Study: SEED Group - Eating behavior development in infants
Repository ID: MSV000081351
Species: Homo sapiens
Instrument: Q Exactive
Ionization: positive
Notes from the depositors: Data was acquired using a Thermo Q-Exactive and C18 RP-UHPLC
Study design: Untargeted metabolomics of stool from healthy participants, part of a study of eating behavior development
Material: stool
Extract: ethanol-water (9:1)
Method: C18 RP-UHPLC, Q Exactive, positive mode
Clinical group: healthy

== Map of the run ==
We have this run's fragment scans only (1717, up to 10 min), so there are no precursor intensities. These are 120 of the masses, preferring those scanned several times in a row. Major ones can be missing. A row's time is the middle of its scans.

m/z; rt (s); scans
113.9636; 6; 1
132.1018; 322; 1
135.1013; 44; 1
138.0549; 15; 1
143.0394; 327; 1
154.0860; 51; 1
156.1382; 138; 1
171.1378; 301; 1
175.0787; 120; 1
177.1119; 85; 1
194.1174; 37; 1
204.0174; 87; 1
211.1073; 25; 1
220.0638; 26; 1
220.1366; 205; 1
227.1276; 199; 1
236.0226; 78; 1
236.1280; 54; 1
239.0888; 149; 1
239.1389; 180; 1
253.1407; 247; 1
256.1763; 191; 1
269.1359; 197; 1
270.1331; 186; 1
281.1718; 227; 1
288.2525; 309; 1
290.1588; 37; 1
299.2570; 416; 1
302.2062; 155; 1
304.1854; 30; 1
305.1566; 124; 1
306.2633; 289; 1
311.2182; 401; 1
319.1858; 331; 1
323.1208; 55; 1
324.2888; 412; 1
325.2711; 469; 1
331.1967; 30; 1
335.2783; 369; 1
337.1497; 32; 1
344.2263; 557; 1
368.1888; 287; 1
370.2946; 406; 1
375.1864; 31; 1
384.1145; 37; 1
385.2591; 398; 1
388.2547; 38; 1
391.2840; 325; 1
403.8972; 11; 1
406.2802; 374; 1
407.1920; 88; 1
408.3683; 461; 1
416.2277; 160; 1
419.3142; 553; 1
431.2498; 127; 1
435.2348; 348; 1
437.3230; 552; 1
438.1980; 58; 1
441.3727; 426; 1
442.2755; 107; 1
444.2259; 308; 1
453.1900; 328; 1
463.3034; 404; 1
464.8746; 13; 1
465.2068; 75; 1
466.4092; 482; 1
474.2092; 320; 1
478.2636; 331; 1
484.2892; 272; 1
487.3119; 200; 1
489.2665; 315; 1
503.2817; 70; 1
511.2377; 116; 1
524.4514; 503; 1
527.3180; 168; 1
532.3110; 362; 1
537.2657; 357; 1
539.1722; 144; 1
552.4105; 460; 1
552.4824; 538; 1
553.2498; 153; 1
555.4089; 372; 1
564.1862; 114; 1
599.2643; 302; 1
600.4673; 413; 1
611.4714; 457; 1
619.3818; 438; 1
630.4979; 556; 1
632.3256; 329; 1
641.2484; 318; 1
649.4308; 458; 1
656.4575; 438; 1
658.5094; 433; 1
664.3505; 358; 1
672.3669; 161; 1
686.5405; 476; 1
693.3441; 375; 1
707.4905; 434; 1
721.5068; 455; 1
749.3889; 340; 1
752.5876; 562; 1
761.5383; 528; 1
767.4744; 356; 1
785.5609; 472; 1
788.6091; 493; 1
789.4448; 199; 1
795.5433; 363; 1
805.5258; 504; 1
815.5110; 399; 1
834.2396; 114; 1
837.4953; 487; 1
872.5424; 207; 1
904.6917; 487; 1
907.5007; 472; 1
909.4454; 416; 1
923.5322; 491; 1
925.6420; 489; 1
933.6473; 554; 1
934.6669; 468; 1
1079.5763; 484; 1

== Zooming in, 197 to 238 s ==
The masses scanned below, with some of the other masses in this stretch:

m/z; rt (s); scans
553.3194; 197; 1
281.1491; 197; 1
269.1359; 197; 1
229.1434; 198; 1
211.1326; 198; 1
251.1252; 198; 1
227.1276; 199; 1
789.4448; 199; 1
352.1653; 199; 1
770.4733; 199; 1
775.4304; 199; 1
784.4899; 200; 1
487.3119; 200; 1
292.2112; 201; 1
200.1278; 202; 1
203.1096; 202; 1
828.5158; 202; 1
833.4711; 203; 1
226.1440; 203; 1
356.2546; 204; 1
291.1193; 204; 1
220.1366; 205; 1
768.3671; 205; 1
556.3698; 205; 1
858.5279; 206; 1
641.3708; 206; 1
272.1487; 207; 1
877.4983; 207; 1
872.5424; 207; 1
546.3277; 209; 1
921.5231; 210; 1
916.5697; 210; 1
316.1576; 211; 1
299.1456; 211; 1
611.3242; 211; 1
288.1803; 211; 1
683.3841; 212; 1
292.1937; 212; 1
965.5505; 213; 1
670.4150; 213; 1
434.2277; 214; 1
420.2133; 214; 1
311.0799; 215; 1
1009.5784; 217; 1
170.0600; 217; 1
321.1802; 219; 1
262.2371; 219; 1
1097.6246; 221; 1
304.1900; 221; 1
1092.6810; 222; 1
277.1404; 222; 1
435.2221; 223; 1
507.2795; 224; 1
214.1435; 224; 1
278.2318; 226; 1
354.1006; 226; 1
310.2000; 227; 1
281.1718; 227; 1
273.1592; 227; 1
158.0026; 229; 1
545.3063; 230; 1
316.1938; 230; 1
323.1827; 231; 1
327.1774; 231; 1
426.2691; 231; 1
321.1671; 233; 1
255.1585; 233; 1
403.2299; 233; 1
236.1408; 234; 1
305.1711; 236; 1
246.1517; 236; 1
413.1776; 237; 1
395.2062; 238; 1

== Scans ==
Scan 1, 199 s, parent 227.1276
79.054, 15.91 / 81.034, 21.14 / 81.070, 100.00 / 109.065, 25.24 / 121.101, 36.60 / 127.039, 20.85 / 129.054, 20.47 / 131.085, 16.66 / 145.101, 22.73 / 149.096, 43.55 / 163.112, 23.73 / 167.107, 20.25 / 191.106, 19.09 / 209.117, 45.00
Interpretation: Ion formula C12H19O4+; adduct and structure open. Confidence 1.00.
Peak formulas, by exact mass:
  209.117 C12H17O3+ loss of H2O
  191.106 C12H15O2+ loss of 2 H2O
  167.107 C10H15O2+ loss of C2H4O2
  163.112 C11H15O+ loss of CH2O2 + H2O
  149.096 C10H13O+ loss of C2H6O3
  145.101 C11H13+
  131.085 C10H11+
  129.054 C6H9O3+ loss of C6H10O
  127.039 C6H7O3+
  121.101 C9H13+
  109.065 C7H9O+
  81.070 C6H9+
  81.034 C5H5O+
  79.054 C6H7+

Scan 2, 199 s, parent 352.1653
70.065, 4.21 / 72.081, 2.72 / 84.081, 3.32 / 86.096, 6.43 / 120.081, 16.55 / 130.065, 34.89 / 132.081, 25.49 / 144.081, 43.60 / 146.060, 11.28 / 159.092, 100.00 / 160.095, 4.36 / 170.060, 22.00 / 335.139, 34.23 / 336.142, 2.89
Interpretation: [M+H]+ of Trp-Phe (C20H21N3O3); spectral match. NC(Cc1c[nH]c2ccccc12)C(=O)NC(Cc1ccccc1)C(=O)O. Class: Organic acids and derivatives / Carboxylic acids and derivatives.
Peak formulas, by exact mass:
  335.139 C20H19N2O3+ loss of NH3
  170.060 C11H8NO+
  159.092 C10H11N2+ tryptophan immonium
  146.060 C9H8NO+
  144.081 C10H10N+
  132.081 C9H10N+ (piece *Cc1c[nH]c2ccccc12)
  130.065 C9H8N+ indolylmethyl (quinolinium)
  120.081 C8H10N+ phenylalanine immonium

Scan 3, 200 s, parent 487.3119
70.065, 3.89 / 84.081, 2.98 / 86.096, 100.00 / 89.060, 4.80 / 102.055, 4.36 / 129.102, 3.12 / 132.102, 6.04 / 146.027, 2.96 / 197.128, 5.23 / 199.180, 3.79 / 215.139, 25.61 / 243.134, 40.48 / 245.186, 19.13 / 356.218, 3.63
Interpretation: C23H43N4O7+; most likely C23H42N4O7 as [M+H]+. No structure assigned. Confidence 0.94.
Chance of each structure for C23H42N4O7 [M+H]+:
  CCC(C)C(N)C(=O)NC(CCC(=O)O)C(=O)NC(C(=O)NC(CC(C)C)C(=O)O)C(C)CC (in silico) 0.06
  CCC(C)C(N)C(=O)NC(CCC(=O)O)C(=O)NC(C(=O)NC(C(=O)O)C(C)CC)C(C)CC (in silico) 0.05
  not listed 0.89
Peak formulas, by exact mass:
  245.186 C12H25N2O3+
  243.134 C11H19N2O4+
  215.139 C10H19N2O3+
  197.128 C10H17N2O2+
  132.102 C6H14NO2+
  102.055 C4H8NO2+
  89.060 C4H9O2+
  86.096 C5H12N+

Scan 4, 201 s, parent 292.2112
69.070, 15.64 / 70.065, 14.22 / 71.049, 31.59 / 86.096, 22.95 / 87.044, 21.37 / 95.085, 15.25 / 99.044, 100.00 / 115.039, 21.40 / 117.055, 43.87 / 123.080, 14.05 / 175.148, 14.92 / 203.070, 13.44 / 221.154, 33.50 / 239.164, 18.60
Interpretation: Ion formula C14H30NO5+; adduct and structure open. Confidence 1.00.
Peak formulas, by exact mass:
  239.164 C14H23O3+ loss of 2 H2O + NH3
  221.154 C14H21O2+
  175.148 C13H19+
  123.080 C8H11O+
  117.055 C5H9O3+
  115.039 C5H7O3+
  99.044 C5H7O2+
  95.085 C7H11+
  87.044 C4H7O2+
  71.049 C4H7O+
  69.070 C5H9+

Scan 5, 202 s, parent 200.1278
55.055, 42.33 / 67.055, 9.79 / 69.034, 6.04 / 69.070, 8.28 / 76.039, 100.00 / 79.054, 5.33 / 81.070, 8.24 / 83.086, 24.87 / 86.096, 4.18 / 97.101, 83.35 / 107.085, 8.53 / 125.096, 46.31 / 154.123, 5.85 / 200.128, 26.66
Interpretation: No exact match. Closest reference: 3-hydroxynonanoyl glycine, CCCCCCC(O)CC(=O)NCC(=O)O ([M+H-H2O]+ 214.1438), shifted by -14.0157 (-CH2). That gives C10H18NO3+. Treat the relationship as a lead only.
Peak formulas, by exact mass:
  200.128 C10H18NO3+ (precursor)
  154.123 C9H16NO+ loss of CH2O2
  125.096 C8H13O+ loss of C2H5NO2
  107.085 C8H11+ loss of C2H7NO3
  97.101 C7H13+
  86.096 C5H12N+
  83.086 C6H11+
  81.070 C6H9+
  79.054 C6H7+
  76.039 C2H6NO2+
  69.070 C5H9+
  69.034 C4H5O+
  67.055 C5H7+
  55.055 C4H7+

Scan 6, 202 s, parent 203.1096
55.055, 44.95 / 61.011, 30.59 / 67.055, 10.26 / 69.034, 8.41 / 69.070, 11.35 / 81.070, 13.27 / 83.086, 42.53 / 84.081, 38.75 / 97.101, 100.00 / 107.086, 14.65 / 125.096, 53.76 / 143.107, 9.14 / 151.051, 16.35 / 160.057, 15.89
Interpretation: Fragments with one fitting formula: 143.107 C8H15O2+, 125.096 C8H13O+, 97.101 C7H13+, 83.086 C6H11+, 81.070 C6H9+, 69.070 C5H9+, 69.034 C4H5O+, 67.055 C5H7+, 55.055 C4H7+. Formula: undetermined. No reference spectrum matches.

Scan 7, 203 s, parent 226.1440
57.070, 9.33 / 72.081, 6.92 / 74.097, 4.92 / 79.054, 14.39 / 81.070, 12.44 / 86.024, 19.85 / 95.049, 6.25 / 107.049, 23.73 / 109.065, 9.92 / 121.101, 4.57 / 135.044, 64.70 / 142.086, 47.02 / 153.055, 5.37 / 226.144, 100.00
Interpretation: Ion formula C12H20NO3+; adduct and structure open. Confidence 0.99.
Peak formulas, by exact mass:
  226.144 C12H20NO3+ (precursor)
  153.055 C8H9O3+ loss of C4H11N
  142.086 C7H12NO2+ loss of C5H8O
  121.101 C9H13+
  109.065 C7H9O+
  107.049 C7H7O+
  95.049 C6H7O+
  86.024 C3H4NO2+
  81.070 C6H9+
  79.054 C6H7+
  74.097 C4H12N+
  72.081 C4H10N+
  57.070 C4H9+

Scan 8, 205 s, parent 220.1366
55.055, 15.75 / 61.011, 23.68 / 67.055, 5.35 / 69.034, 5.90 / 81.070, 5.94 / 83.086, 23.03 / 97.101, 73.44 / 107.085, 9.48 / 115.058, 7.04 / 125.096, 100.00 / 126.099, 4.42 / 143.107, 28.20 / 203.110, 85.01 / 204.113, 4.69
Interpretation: Ion formula C10H22NO2S+; adduct and structure open. Confidence 0.96. Likely class: Lactones.
Peak formulas, by exact mass:
  203.110 C10H19O2S+ loss of NH3
  143.107 C8H15O2+ loss of C2H7NS
  125.096 C8H13O+
  115.058 C6H11S+
  107.085 C8H11+
  97.101 C7H13+
  83.086 C6H11+
  81.070 C6H9+
  69.034 C4H5O+
  67.055 C5H7+
  61.011 C2H5S+
  55.055 C4H7+

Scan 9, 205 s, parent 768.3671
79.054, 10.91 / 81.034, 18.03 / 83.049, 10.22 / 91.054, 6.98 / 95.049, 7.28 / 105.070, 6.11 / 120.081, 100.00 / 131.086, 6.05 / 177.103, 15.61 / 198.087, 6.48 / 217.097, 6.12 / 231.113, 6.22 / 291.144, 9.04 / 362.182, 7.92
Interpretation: Fragments with one fitting formula: 131.086 C10H11+, 120.081 C8H10N+, 105.070 C8H9+, 95.049 C6H7O+, 91.054 C7H7+, 83.049 C5H7O+, 81.034 C5H5O+, 79.054 C6H7+. Commonly read as 120.081 (phenylalanine immonium), though other structures fit. Formula: undetermined. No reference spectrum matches.

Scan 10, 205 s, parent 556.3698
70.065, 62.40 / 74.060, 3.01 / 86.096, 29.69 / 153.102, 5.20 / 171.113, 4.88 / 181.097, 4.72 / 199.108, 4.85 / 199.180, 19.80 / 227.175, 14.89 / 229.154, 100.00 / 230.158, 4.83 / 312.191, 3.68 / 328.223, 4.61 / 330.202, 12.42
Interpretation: C27H50N5O7+; most likely C27H49N5O7 as [M+H]+. No structure assigned. Confidence 0.99. Likely class: Polypeptides.
Peak formulas, by exact mass:
  330.202 C15H28N3O5+
  328.223 C16H30N3O4+
  229.154 C11H21N2O3+
  227.175 C12H23N2O2+
  199.180 C11H23N2O+
  199.108 C9H15N2O3+
  181.097 C9H13N2O2+
  171.113 C8H15N2O2+
  153.102 C8H13N2O+
  86.096 C5H12N+
  70.065 C4H8N+

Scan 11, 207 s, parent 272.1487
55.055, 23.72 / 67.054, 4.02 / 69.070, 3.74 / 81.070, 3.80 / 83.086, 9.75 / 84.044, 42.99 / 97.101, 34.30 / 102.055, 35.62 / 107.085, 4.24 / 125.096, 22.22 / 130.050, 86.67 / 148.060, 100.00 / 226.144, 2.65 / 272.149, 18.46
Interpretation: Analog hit: 3-hydroxylauroyl glutamic acid | CCCCCCCCCC(O)CC(=O)NC(CCC(=O)O)C(=O)O | [M+H-H2O]+ | delta -56.0626 | -C4H8. That gives C13H22NO5+.
Peak formulas, by exact mass:
  272.149 C13H22NO5+ (precursor)
  226.144 C12H20NO3+ loss of CH2O2
  148.060 C5H10NO4+
  130.050 C5H8NO3+
  125.096 C8H13O+
  107.085 C8H11+
  102.055 C4H8NO2+
  97.101 C7H13+
  84.044 C4H6NO+
  83.086 C6H11+
  81.070 C6H9+
  69.070 C5H9+
  67.054 C5H7+
  55.055 C4H7+

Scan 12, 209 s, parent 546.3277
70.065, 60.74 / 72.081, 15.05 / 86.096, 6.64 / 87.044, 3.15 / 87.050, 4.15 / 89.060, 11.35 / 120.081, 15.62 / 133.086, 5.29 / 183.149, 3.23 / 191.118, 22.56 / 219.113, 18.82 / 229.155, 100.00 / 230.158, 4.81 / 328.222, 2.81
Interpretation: Ion formula C28H44N5O6+; adduct and structure open. Confidence 0.99. Likely class: Polypeptides.
Peak formulas, by exact mass:
  229.155 C11H21N2O3+
  219.113 C12H15N2O2+
  191.118 C11H15N2O+
  120.081 C8H10N+
  86.096 C5H12N+
  72.081 C4H10N+
  70.065 C4H8N+

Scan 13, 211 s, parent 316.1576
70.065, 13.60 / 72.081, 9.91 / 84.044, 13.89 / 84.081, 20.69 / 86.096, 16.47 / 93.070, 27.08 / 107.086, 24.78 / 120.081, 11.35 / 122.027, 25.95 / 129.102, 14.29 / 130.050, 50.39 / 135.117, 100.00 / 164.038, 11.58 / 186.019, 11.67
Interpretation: Ranked ion formulas (unconfirmed): C15H26NO4S+ 0.57. Top candidate: [M+H]+ of C15H25NO4S. Assuming C15H26NO4S+: assigned ions: 164.038 C5H10NO3S+, 135.117 C10H15+, 130.050 C5H8NO3+, 122.027 C3H8NO2S+, 120.081 C8H10N+, 107.086 C8H11+, 93.070 C7H9+, 86.096 C5H12N+, 84.081 C5H10N+, 84.044 C4H6NO+, 72.081 C4H10N+, 70.065 C4H8N+. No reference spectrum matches.

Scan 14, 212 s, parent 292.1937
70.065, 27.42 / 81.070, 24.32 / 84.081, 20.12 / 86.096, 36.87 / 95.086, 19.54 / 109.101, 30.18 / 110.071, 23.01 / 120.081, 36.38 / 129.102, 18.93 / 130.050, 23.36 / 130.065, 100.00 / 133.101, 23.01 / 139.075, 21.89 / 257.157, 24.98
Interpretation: Losses from the precursor: H2O + NH3 to 257.157. Ranked ion formulas (unconfirmed): C14H30NO3S+ 0.77. Top candidate: [M+H]+ of C14H29NO3S. Assuming C14H30NO3S+: fragment formulas: 257.157 C14H25O2S+, 139.075 C8H11O2+, 130.050 C5H8NO3+, 120.081 C8H10N+, 109.101 C8H13+, 95.086 C7H11+, 86.096 C5H12N+, 84.081 C5H10N+, 81.070 C6H9+, 70.065 C4H8N+. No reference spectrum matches.

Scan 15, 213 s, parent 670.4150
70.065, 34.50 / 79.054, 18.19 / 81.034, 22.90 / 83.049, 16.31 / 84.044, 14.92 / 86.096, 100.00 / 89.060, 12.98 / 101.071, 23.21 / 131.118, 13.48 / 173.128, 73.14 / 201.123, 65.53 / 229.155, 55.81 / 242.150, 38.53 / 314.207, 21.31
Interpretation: Tentative composition C35H60NO11+. This ion alone may not settle the call.

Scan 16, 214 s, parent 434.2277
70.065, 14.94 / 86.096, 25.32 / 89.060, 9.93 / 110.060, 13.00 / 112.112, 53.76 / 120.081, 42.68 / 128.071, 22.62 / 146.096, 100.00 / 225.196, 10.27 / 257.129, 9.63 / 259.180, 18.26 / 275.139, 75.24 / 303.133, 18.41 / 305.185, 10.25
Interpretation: Tentative composition C22H32N3O6+. Confidence 0.57.
Peak formulas, by exact mass:
  305.185 C17H25N2O3+
  303.133 C16H19N2O4+
  275.139 C15H19N2O3+
  259.180 C16H23N2O+
  257.129 C15H17N2O2+
  225.196 C13H25N2O+
  146.096 C10H12N+
  128.071 C6H10NO2+
  120.081 C8H10N+
  112.112 C7H14N+
  110.060 C6H8NO+
  86.096 C5H12N+
  70.065 C4H8N+

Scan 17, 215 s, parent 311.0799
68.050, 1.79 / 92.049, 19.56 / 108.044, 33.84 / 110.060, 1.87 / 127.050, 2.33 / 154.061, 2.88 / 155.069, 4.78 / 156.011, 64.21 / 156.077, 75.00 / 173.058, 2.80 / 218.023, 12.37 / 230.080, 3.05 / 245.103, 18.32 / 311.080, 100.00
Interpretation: Level 2: Sulfadimethoxine | C12H14N4O4S | [M+H]+ | COc1cc(NS(=O)(=O)c2ccc(N)cc2)nc(OC)n1 Could also be Sulfadoxine (COc1ncnc(NS(=O)(=O)c2ccc(N)cc2)c1OC). (Benzenoids > Benzene and substituted derivatives).
Peak formulas, by exact mass:
  311.080 C12H15N4O4S+ (precursor)
  245.103 C12H13N4O2+ loss of H2O2S
  218.023 C6H8N3O4S+ loss of C6H7N
  156.077 C6H10N3O2+
  156.011 C6H6NO2S+
  154.061 C6H8N3O2+
  127.050 C5H7N2O2+
  110.060 C6H8NO+
  108.044 C6H6NO+
  92.049 C6H6N+

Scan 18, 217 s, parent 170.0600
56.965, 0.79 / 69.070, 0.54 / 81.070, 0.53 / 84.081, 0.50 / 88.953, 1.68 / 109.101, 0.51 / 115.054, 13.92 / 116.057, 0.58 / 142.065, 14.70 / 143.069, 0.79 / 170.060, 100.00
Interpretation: Ion formula C11H8NO+; adduct and structure open. Confidence 1.00.
Peak formulas, by exact mass:
  170.060 C11H8NO+ (precursor)
  142.065 C10H8N+ loss of CO
  115.054 C9H7+ loss of C2HNO

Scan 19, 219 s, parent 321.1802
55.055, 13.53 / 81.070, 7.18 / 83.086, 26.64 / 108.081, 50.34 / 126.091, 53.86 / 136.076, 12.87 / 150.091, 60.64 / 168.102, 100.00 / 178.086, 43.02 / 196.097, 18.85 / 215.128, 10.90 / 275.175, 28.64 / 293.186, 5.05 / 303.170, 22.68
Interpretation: C17H25N2O4+; most likely C17H24N2O4 as [M+H]+. No structure assigned. Confidence 0.91.
Peak formulas, by exact mass:
  303.170 C17H23N2O3+ loss of H2O
  293.186 C16H25N2O3+ loss of CO
  275.175 C16H23N2O2+ loss of CH2O2
  215.128 C11H19O4+
  196.097 C10H14NO3+
  178.086 C10H12NO2+
  168.102 C9H14NO2+
  150.091 C9H12NO+
  136.076 C8H10NO+
  126.091 C7H12NO+
  108.081 C7H10N+
  83.086 C6H11+
  81.070 C6H9+
  55.055 C4H7+

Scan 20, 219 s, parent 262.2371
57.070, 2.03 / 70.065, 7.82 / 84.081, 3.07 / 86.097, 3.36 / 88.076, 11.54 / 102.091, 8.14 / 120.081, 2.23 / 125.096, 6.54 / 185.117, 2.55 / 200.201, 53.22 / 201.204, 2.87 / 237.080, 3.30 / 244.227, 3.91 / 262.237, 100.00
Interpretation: Ion formula C14H32NO3+; adduct and structure open. Confidence 1.00. Likely class: Organonitrogen compounds.
Peak formulas, by exact mass:
  262.237 C14H32NO3+ (precursor)
  244.227 C14H30NO2+ loss of H2O
  200.201 C12H26NO+ loss of C2H6O2
  125.096 C8H13O+
  102.091 C5H12NO+
  88.076 C4H10NO+
  86.097 C5H12N+
  84.081 C5H10N+
  70.065 C4H8N+

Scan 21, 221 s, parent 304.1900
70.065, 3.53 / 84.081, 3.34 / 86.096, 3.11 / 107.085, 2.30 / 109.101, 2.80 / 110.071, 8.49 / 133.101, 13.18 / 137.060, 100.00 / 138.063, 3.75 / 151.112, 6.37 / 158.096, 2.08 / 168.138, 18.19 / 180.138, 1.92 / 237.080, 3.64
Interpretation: Ion formula C18H26NO3+; adduct and structure open. Confidence 1.00. Likely class: Phenols.
Peak formulas, by exact mass:
  168.138 C10H18NO+
  151.112 C10H15O+
  137.060 C8H9O2+

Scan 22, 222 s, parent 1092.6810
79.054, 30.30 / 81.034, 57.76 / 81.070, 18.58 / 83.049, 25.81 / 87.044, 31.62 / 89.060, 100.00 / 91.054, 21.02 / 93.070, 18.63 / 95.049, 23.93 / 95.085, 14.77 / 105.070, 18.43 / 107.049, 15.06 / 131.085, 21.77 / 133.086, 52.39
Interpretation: Fragments with one fitting formula: 131.085 C10H11+, 107.049 C7H7O+, 105.070 C8H9+, 95.085 C7H11+, 95.049 C6H7O+, 93.070 C7H9+, 91.054 C7H7+, 89.060 C4H9O2+, 87.044 C4H7O2+, 83.049 C5H7O+, 81.070 C6H9+, 81.034 C5H5O+, 79.054 C6H7+. Commonly read as 91.054 (benzyl or tropylium), 89.060 (polyethylene glycol unit), though other structures fit. Formula: undetermined. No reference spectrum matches.

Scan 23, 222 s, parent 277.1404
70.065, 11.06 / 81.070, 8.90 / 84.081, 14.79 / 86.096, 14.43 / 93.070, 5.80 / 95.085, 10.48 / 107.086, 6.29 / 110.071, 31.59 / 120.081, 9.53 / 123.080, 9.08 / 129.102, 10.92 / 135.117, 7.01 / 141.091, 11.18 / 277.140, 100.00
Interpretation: Formula C12H16N6O2 ([M+H]+), rings plus double bonds: 8. No structure assigned.
Peak formulas, by exact mass:
  277.140 C12H17N6O2+ (precursor)
  141.091 C8H13O2+
  129.102 C6H13N2O+
  123.080 C8H11O+
  120.081 C8H10N+
  110.071 C5H8N3+
  107.086 C8H11+
  95.085 C7H11+
  93.070 C7H9+
  86.096 C5H12N+
  84.081 C5H10N+
  81.070 C6H9+
  70.065 C4H8N+

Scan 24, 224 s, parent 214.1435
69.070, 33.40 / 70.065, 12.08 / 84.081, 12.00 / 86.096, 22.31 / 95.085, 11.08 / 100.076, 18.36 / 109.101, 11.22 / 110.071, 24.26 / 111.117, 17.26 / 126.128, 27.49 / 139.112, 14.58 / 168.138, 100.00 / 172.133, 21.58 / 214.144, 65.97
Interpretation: C11H20NO3+; most likely C11H19NO3 as [M+H]+. No structure assigned. Confidence 0.92. Likely class: Carboxylic acids and derivatives.
Chance of each structure for C11H19NO3 [M+H]+:
  4-methyl-2-[[(Z)-4-oxopent-2-en-2-yl]amino]pentanoic acid, CC(=O)C=C(C)NC(CC(C)C)C(=O)O 0.15
  CCC(C)C(NC(C)=CC(C)=O)C(=O)O (in silico) 0.11
  3-acetamido-5-methyloct-2-enoic acid, CCCC(C)CC(=CC(=O)O)NC(C)=O 0.05
  not listed 0.69
Peak formulas, by exact mass:
  214.144 C11H20NO3+ (precursor)
  172.133 C9H18NO2+ loss of C2H2O
  168.138 C10H18NO+ loss of CH2O2
  139.112 C9H15O+ loss of C2H5NO2
  126.128 C8H16N+ loss of C3H4O3
  111.117 C8H15+
  109.101 C8H13+
  100.076 C5H10NO+
  95.085 C7H11+
  86.096 C5H12N+
  84.081 C5H10N+
  70.065 C4H8N+
  69.070 C5H9+

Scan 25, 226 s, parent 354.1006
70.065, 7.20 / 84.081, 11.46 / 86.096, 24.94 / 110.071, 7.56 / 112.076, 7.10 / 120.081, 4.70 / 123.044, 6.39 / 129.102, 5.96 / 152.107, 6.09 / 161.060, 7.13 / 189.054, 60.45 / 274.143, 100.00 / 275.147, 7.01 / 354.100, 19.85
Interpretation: C16H20NO6S+; most likely C16H19NO6S as [M+H]+. No structure assigned. Confidence 0.95.
Chance of each structure for C16H19NO6S [M+H]+:
  O=C(C=CC=Cc1ccc(O)c(OS(=O)(=O)O)c1)N1CCCCC1 (in silico) 0.08
  O=C(C=CC=Cc1ccc(OS(=O)(=O)O)c(O)c1)N1CCCCC1 (in silico) 0.07
  not listed 0.85
Peak formulas, by exact mass:
  354.100 C16H20NO6S+ (precursor)
  274.143 C16H20NO3+ loss of SO3
  189.054 C11H9O3+
  161.060 C10H9O2+
  152.107 C9H14NO+
  123.044 C7H7O2+
  120.081 C8H10N+
  112.076 C6H10NO+
  86.096 C5H12N+
  84.081 C5H10N+
  70.065 C4H8N+

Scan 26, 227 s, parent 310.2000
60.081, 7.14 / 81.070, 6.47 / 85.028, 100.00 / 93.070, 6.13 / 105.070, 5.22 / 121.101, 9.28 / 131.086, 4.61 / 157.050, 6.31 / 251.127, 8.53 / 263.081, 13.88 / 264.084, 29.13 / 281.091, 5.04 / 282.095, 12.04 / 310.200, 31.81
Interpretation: CAR 10:3, C17H27NO4, [M+H]+; acylcarnitine by its class-specific fragments.
Peak formulas, by exact mass:
  310.200 C17H28NO4+ (precursor)
  251.127 C14H19O4+ loss of C3H9N
  157.050 C7H9O4+
  131.086 C10H11+
  121.101 C9H13+
  105.070 C8H9+
  93.070 C7H9+
  85.028 C4H5O2+
  81.070 C6H9+
  60.081 C3H10N+

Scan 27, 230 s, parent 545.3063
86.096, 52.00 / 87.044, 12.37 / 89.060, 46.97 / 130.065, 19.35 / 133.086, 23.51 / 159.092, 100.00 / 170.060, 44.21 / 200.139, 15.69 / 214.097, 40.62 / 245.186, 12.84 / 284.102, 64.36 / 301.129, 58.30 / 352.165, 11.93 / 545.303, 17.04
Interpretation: C27H41N6O6+; most likely C27H40N6O6 as [M+H]+. No structure assigned. Confidence 0.96. Likely class: Polypeptides.
Peak formulas, by exact mass:
  545.303 C27H41N6O6+ (precursor)
  352.165 C20H22N3O3+
  301.129 C15H17N4O3+
  284.102 C15H14N3O3+
  245.186 C12H25N2O3+
  214.097 C12H12N3O+
  200.139 C9H18N3O2+
  170.060 C11H8NO+
  159.092 C10H11N2+
  130.065 C9H8N+
  87.044 C4H7O2+
  86.096 C5H12N+

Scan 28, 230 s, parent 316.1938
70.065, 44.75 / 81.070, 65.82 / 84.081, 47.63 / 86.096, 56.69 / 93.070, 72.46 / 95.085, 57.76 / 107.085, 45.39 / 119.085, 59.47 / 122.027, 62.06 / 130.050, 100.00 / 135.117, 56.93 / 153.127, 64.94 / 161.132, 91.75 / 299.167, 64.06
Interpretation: Ion formula C16H30NO3S+; adduct and structure open. Confidence 0.99.
Peak formulas, by exact mass:
  299.167 C16H27O3S+ loss of NH3
  161.132 C12H17+
  153.127 C10H17O+
  135.117 C10H15+
  130.050 C5H8NO3+
  122.027 C3H8NO2S+
  119.085 C9H11+
  107.085 C8H11+
  95.085 C7H11+
  93.070 C7H9+
  86.096 C5H12N+
  84.081 C5H10N+
  81.070 C6H9+
  70.065 C4H8N+

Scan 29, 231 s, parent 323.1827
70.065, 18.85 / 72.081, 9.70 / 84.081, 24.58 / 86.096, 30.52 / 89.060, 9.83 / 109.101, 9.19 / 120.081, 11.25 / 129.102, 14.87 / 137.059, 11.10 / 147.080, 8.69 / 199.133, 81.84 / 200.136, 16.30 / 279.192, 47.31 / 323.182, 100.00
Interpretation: Losses from the precursor: CO2 to 279.192. Fragments with one fitting formula: 129.102 C6H13N2O+, 120.081 C8H10N+, 109.101 C8H13+, 89.060 C4H9O2+, 86.096 C5H12N+, 84.081 C5H10N+, 72.081 C4H10N+, 70.065 C4H8N+. Commonly read as 86.096 (leucine or isoleucine immonium), 84.081 (lysine or pipecolate immonium), 70.065 (proline immonium), though other structures fit. Ranked ion formulas (unconfirmed): C14H23N6O3+ 0.45. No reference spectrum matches.

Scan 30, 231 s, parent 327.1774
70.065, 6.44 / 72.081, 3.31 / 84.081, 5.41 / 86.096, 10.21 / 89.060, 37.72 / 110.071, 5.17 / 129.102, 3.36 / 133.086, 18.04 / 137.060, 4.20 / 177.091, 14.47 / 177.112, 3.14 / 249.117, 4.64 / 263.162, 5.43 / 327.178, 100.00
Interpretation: Losses from the precursor: CH2O2 + H2O to 263.162. Fragments with one fitting formula: 110.071 C5H8N3+, 89.060 C4H9O2+, 86.096 C5H12N+, 84.081 C5H10N+, 72.081 C4H10N+, 70.065 C4H8N+. Commonly read as 89.060 (polyethylene glycol unit), 86.096 (leucine or isoleucine immonium), 70.065 (proline immonium), though other structures fit. Ranked ion formulas (unconfirmed): C13H23N6O4+ 0.15. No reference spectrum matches.

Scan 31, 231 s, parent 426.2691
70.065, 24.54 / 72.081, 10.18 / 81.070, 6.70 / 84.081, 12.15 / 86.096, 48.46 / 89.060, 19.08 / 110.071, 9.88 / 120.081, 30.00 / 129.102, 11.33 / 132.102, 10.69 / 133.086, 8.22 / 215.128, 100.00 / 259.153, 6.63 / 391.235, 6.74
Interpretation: Tentative composition C19H40NO9+. A better scan would help confirm this. Confidence 0.86.
Peak formulas, by exact mass:
  215.128 C11H19O4+
  89.060 C4H9O2+
  81.070 C6H9+

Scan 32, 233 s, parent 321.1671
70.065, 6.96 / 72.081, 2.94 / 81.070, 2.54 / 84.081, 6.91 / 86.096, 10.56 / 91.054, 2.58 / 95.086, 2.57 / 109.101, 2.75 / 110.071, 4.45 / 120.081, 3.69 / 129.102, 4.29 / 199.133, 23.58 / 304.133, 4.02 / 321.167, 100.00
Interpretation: Fragments with one fitting formula: 129.102 C6H13N2O+, 120.081 C8H10N+, 110.071 C5H8N3+, 109.101 C8H13+, 95.086 C7H11+, 91.054 C7H7+, 86.096 C5H12N+, 84.081 C5H10N+, 81.070 C6H9+, 72.081 C4H10N+, 70.065 C4H8N+. Commonly read as 120.081 (phenylalanine immonium), 110.071 (histidine immonium), 86.096 (leucine or isoleucine immonium), though other structures fit. Ranked ion formulas (unconfirmed): C14H21N6O3+ 0.44. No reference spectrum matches.

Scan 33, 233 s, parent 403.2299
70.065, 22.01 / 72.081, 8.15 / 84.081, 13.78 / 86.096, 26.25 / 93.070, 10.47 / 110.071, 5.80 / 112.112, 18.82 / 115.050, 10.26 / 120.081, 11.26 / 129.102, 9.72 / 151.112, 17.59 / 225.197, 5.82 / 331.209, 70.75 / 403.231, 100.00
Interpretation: Fragments with one fitting formula: 151.112 C10H15O+, 129.102 C6H13N2O+, 120.081 C8H10N+, 115.050 C4H7N2O2+, 112.112 C7H14N+, 110.071 C5H8N3+, 93.070 C7H9+, 86.096 C5H12N+, 84.081 C5H10N+, 72.081 C4H10N+, 70.065 C4H8N+. Commonly read as 120.081 (phenylalanine immonium), 86.096 (leucine or isoleucine immonium), 84.081 (lysine or pipecolate immonium), though other structures fit. Ranked ion formulas (unconfirmed): C16H31N6O6+ 0.10. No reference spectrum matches.

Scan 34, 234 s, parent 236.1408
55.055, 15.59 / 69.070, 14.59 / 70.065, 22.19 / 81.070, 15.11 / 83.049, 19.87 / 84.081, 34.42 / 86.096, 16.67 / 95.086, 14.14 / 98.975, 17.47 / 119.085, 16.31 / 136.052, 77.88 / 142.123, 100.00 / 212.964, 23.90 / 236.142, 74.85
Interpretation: Tentative composition C11H23ClNO2+. A better scan would help confirm this. Confidence 0.71.
Chance of each structure for C11H22ClNO2 [M+H]+:
  CC1(C)CC(O)CC(C)(C)N1OCCCl (in silico) 0.12
  not listed 0.88
Peak formulas, by exact mass:
  236.142 C11H23ClNO2+ (precursor)
  142.123 C8H16NO+ loss of C3H7ClO
  136.052 C5H11ClNO+
  119.085 C9H11+
  95.086 C7H11+
  86.096 C5H12N+
  84.081 C5H10N+
  83.049 C5H7O+
  81.070 C6H9+
  70.065 C4H8N+
  69.070 C5H9+
  55.055 C4H7+

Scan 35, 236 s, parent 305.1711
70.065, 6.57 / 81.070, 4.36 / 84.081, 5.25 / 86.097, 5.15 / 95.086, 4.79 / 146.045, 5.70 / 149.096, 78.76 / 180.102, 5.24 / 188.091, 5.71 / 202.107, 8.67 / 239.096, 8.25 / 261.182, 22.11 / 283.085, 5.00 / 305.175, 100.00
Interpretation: Losses from the precursor: CO2 to 261.182. Fragments with one fitting formula: 149.096 C10H13O+, 146.045 C5H8NO4+, 95.086 C7H11+, 86.097 C5H12N+, 84.081 C5H10N+, 81.070 C6H9+, 70.065 C4H8N+. Formula: undetermined. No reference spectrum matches.

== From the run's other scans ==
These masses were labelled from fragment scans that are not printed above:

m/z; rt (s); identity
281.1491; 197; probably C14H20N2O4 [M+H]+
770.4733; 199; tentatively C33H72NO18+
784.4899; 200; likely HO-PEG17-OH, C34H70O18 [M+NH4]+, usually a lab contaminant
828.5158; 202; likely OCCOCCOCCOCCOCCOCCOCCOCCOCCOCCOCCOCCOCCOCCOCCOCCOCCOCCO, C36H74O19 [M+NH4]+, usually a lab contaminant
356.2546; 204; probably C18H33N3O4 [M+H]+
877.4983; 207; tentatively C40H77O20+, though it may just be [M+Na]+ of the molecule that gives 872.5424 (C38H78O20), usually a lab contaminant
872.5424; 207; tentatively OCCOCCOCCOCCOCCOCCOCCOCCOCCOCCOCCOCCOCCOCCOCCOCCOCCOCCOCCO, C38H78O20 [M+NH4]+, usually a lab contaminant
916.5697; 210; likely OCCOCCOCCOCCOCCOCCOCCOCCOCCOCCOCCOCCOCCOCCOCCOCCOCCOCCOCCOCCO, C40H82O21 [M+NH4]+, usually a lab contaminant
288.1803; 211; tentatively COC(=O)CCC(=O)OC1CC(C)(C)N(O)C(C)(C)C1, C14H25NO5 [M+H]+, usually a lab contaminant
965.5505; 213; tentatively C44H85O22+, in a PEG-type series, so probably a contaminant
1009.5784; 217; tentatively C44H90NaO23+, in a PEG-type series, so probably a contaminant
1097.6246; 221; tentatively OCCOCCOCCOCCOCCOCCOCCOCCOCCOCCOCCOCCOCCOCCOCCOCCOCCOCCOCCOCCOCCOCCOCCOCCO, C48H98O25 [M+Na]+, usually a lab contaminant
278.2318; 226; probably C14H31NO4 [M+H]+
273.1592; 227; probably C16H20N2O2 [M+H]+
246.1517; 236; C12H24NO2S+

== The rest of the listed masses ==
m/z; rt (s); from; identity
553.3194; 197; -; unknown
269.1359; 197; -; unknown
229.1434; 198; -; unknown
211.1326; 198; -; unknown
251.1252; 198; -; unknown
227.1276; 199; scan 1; C12H19O4+
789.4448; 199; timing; probably [M+Na]+ of the molecule that gives 784.4899 (likely HO-PEG17-OH), usually a lab contaminant
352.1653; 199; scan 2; putatively Trp-Phe, C20H21N3O3 [M+H]+
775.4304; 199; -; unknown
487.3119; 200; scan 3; probably C23H42N4O7 [M+H]+
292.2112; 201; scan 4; C14H30NO5+
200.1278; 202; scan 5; C10H18NO3+
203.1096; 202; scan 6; unknown
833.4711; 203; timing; probably [M+Na]+ of the molecule that gives 828.5158 (C36H74O19), usually a lab contaminant
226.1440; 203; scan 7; C12H20NO3+
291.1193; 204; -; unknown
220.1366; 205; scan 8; C10H22NO2S+
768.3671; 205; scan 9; unknown
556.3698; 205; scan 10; probably C27H49N5O7 [M+H]+
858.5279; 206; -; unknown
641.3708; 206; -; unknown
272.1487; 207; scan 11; C13H22NO5+
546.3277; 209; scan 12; C28H44N5O6+
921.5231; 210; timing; probably [M+Na]+ of the molecule that gives 916.5697 (C40H82O21), usually a lab contaminant
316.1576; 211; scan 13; unknown
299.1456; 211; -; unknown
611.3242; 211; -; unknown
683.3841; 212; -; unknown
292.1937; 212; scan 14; unknown
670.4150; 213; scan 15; tentatively C35H60NO11+
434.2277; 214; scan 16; tentatively C22H32N3O6+
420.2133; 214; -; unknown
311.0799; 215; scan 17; putatively Sulfadimethoxine or an isomer, C12H14N4O4S [M+H]+, often an added standard
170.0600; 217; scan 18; C11H8NO+
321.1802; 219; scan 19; probably C17H24N2O4 [M+H]+
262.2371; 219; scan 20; C14H32NO3+
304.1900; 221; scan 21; C18H26NO3+
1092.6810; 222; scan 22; unknown
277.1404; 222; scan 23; probably C12H16N6O2 [M+H]+
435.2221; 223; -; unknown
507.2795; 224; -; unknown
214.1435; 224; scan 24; probably C11H19NO3 [M+H]+
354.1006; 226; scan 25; probably C16H19NO6S [M+H]+
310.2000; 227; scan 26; CAR 10:3, C17H27NO4 [M+H]+
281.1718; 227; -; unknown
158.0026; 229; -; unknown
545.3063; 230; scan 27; probably C27H40N6O6 [M+H]+
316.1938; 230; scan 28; C16H30NO3S+
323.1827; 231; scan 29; unknown
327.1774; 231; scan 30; unknown
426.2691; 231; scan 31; tentatively C19H40NO9+
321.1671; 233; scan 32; unknown
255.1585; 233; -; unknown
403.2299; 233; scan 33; unknown
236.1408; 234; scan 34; tentatively C11H23ClNO2+
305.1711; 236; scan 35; unknown
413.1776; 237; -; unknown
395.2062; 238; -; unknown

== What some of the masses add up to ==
- At 200 s, 2 masses probably come from one molecule, likely HO-PEG17-OH (C34H70O18), usually a lab contaminant: 784.4899 [M+NH4]+ and 789.4448 [M+Na]+.
- At 202 s, 2 masses probably come from one molecule, likely OCCOCCOCCOCCOCCOCCOCCOCCOCCOCCOCCOCCOCCOCCOCCOCCOCCOCCO (C36H74O19), usually a lab contaminant: 828.5158 [M+NH4]+ and 833.4711 [M+Na]+.
- At 210 s, 2 masses probably come from one molecule, likely OCCOCCOCCOCCOCCOCCOCCOCCOCCOCCOCCOCCOCCOCCOCCOCCOCCOCCOCCOCCO (C40H82O21), usually a lab contaminant: 916.5697 [M+NH4]+ and 921.5231 [M+Na]+.